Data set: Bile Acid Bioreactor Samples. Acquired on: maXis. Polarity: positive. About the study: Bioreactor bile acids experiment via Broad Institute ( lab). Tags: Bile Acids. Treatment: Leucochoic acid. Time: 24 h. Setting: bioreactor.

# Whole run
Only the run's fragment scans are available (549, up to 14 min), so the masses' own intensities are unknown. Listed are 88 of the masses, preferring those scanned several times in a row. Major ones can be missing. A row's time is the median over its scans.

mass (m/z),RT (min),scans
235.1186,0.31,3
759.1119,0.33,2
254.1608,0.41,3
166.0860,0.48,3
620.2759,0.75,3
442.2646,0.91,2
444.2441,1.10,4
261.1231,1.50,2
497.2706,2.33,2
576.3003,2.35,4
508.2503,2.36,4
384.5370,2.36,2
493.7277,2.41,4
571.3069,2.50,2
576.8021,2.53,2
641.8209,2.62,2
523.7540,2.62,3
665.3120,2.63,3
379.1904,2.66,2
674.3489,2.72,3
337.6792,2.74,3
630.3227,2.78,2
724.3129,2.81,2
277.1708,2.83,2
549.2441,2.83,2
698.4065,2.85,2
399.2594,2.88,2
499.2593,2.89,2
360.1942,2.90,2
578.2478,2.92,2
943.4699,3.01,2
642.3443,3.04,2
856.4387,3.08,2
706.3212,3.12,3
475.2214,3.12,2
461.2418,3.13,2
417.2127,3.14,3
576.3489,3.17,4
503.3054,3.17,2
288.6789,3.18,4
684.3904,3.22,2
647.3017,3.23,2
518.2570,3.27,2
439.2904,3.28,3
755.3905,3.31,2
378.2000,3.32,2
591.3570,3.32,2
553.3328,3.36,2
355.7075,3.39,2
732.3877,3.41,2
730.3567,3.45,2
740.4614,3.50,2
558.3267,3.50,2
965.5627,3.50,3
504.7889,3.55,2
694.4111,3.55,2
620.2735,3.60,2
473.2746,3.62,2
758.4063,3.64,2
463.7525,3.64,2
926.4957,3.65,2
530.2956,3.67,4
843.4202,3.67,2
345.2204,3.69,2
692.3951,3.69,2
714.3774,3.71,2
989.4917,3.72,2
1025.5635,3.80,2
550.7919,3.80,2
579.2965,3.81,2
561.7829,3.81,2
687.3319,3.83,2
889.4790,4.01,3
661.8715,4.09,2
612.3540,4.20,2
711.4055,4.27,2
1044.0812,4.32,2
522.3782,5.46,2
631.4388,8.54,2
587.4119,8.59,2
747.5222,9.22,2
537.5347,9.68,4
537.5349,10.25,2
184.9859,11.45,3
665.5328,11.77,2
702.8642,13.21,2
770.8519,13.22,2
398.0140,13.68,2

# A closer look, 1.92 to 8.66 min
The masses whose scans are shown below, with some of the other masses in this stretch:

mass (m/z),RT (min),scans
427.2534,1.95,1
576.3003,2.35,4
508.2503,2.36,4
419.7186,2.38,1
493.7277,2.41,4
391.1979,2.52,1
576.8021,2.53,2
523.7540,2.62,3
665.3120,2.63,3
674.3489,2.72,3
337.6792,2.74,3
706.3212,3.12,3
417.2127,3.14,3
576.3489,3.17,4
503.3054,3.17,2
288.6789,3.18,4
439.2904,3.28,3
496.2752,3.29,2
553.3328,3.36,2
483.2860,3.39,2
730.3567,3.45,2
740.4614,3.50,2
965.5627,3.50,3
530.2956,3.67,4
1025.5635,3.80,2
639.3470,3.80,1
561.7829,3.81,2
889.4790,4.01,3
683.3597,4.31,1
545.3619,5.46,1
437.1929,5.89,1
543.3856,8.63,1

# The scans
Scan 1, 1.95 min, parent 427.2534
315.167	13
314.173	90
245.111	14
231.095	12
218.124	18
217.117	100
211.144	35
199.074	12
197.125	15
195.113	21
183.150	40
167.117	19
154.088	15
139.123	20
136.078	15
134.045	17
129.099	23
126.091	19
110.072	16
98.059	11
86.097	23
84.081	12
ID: Tentative composition C20H35N4O6+.
Chance of each structure for C20H34N4O6 [M+H]+:
CC(C)CC(N)C(=O)N1CCCC1C(=O)N1CCCC1C(=O)NC(C(=O)O)C(C)O (in silico) 9%
CCC(C)C(N)C(=O)N1CCCC1C(=O)N1CCCC1C(=O)NC(C(=O)O)C(C)O (in silico) 3%
none of these 88%
Peaks:
84.081 = C5H10N+
86.097 = C5H12N+
98.059 = C5H8NO+
110.072 = C5H8N3+
126.091 = C7H12NO+
134.045 = C4H8NO4+
139.123 = C8H15N2+
154.088 = C8H12NO2+
167.117 = C9H15N2O+
183.150 = C10H19N2O+
195.113 = C10H15N2O2+
197.125 = C5H17N4O4+
211.144 = C11H19N2O2+
217.117 = C9H17N2O4+
231.095 = C9H15N2O5+
245.111 = C10H17N2O5+

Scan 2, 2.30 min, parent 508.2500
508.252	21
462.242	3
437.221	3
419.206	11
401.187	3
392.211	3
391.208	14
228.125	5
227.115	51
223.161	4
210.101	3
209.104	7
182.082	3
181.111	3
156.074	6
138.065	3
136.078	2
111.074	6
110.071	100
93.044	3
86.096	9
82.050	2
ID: Ion C22H34N7O7+, likely [M+H]+ of C22H33N7O7; structure open. Class: Polypeptides.
Chance of each structure for C22H33N7O7 [M+H]+:
CC(C)CC(NC(=O)CNC(=O)C1CCC(=O)N1)C(=O)NC(Cc1cnc[nH]1)C(=O)NC(C)C(=O)O (in silico) 12%
CCC(C)C(NC(=O)CNC(=O)C1CCC(=O)N1)C(=O)NC(Cc1cnc[nH]1)C(=O)NC(C)C(=O)O (in silico) 7%
none of these 81%
Peaks:
86.096 = C5H12N+
110.071 = C5H8N3+
391.208 = C18H27N6O4+
508.252 = precursor

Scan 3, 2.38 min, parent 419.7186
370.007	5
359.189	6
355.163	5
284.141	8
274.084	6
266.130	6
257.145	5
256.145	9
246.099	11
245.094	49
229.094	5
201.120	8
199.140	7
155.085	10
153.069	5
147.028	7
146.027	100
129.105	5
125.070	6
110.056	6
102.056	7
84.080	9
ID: Fragments with one fitting formula: 102.056 C4H8NO2+, 84.080 C5H10N+. Formula: undetermined. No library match.

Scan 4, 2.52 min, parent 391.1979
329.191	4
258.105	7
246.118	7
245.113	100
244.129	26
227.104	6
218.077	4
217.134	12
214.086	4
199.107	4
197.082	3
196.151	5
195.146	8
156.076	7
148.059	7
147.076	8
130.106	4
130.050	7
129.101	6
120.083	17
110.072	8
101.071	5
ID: Fragments with one fitting formula: 101.071 C4H9N2O+. Tentative formulas, best first: C19H27N4O5+ 0.13. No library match.

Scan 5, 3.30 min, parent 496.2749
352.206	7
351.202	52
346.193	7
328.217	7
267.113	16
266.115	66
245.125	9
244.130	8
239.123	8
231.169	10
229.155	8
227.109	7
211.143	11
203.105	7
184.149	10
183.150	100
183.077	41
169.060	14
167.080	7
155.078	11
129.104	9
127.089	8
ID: Ion C23H38N5O7+, likely [M+H]+ of C23H37N5O7; structure open.
Chance of each structure for C23H37N5O7 [M+H]+:
CCC(C)C(NC(=O)C1CCCN1C(=O)CNC(=O)C1CCC(=O)N1)C(=O)NC(C(=O)O)C(C)C (in silico) 9%
CC(C)CC(NC(=O)C1CCCN1C(=O)CNC(=O)C1CCC(=O)N1)C(=O)NC(C(=O)O)C(C)C (in silico) 3%
none of these 88%
Peaks:
129.104 = C6H13N2O+
169.060 = C7H9N2O3+
183.077 = C8H11N2O3+
183.150 = C10H19N2O+
211.143 = C11H19N2O2+
227.109 = C15H15O2+
229.155 = C11H21N2O3+
231.169 = C11H23N2O3+
239.123 = C8H19N2O6+
328.217 = C11H30N5O6+
346.193 = C22H24N3O+

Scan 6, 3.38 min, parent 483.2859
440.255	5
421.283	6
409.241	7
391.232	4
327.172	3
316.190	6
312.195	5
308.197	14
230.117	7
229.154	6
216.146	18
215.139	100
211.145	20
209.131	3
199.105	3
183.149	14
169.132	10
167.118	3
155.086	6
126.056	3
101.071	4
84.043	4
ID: Tentative formulas, best first: C28H39N2O5+ 0.19. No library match.

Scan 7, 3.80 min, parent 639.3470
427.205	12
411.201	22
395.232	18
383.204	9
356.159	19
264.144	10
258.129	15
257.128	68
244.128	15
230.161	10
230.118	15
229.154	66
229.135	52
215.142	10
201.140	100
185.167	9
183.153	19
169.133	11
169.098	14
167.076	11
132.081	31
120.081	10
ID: Tentative composition C33H47N6O7+. A better scan would help confirm this.
Peaks:
120.081 = C8H10N+
132.081 = C9H10N+
169.098 = C8H13N2O2+
169.133 = C9H17N2O+
185.167 = C10H21N2O+
201.140 = C13H17N2+
215.142 = C15H19O+
229.135 = C14H17N2O+
229.154 = C11H21N2O3+
230.118 = C14H16NO2+
230.161 = C9H20N5O2+
244.128 = C10H18N3O4+
257.128 = C15H17N2O2+

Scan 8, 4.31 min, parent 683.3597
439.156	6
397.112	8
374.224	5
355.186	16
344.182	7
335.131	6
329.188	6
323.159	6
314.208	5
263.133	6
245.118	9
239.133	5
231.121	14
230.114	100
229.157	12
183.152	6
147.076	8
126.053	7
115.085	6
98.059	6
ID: Fragments with one fitting formula: 115.085 C5H11N2O+. Tentative formulas, best first: C31H51N6O11+ 0.10. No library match.

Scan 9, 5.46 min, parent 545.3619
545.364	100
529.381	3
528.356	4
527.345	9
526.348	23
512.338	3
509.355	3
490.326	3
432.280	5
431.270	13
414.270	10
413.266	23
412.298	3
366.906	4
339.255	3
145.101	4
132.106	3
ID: Tentative composition C30H51NNaO6+. What was isolated is the M+1 isotope of that ion.

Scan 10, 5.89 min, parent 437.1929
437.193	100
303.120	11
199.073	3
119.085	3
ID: [M+Na]+ of C24H30O6; a weak lead is Dimethyldibenzylidene sorbitol, Cc1ccc(C2OC3COC(c4ccc(C)c(C)c4)OC3C(C(O)CO)O2)cc1C or something close to it.
Chance of each structure for C24H30O6 [M+Na]+:
Dimethyldibenzylidene sorbitol, Cc1ccc(C2OC3COC(c4ccc(C)c(C)c4)OC3C(C(O)CO)O2)cc1C 48%
CCc1ccc(C2OC3COC(c4ccc(CC)cc4)OC3C(C(O)CO)O2)cc1 6%
none of these 46%

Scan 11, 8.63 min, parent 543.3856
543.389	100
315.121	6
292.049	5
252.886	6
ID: Tentative composition C28H56NaO8+. Another ion of the same compound would help confirm this.

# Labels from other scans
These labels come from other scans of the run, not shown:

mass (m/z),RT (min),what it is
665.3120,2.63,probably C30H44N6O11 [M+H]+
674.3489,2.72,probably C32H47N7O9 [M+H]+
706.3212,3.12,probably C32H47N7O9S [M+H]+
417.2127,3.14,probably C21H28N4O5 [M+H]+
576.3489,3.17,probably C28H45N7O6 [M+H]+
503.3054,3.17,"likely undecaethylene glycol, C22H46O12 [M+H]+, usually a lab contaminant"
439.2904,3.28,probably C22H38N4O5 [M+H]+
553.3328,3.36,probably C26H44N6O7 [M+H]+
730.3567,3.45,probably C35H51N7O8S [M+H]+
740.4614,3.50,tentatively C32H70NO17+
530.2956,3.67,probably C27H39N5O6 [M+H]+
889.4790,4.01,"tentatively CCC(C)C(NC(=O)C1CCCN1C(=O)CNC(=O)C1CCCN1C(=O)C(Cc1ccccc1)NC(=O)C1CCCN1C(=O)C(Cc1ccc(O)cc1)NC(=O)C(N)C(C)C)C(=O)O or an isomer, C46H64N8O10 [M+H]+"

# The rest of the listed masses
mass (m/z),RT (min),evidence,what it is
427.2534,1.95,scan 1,tentatively C20H35N4O6+
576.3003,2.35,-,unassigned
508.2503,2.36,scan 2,probably C22H33N7O7 [M+H]+
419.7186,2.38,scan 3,unassigned
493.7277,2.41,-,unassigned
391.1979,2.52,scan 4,unassigned
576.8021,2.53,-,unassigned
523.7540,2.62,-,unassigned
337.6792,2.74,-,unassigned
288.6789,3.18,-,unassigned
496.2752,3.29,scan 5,probably C23H37N5O7 [M+H]+
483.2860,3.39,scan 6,unassigned
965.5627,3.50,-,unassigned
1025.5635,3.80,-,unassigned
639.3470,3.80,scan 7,tentatively C33H47N6O7+
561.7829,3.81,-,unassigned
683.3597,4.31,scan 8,unassigned
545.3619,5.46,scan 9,perhaps an isotope peak of C30H51NNaO6+
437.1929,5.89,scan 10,"tentatively Dimethyldibenzylidene sorbitol or an isomer, C24H30O6 [M+Na]+"
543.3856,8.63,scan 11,tentatively C28H56NaO8+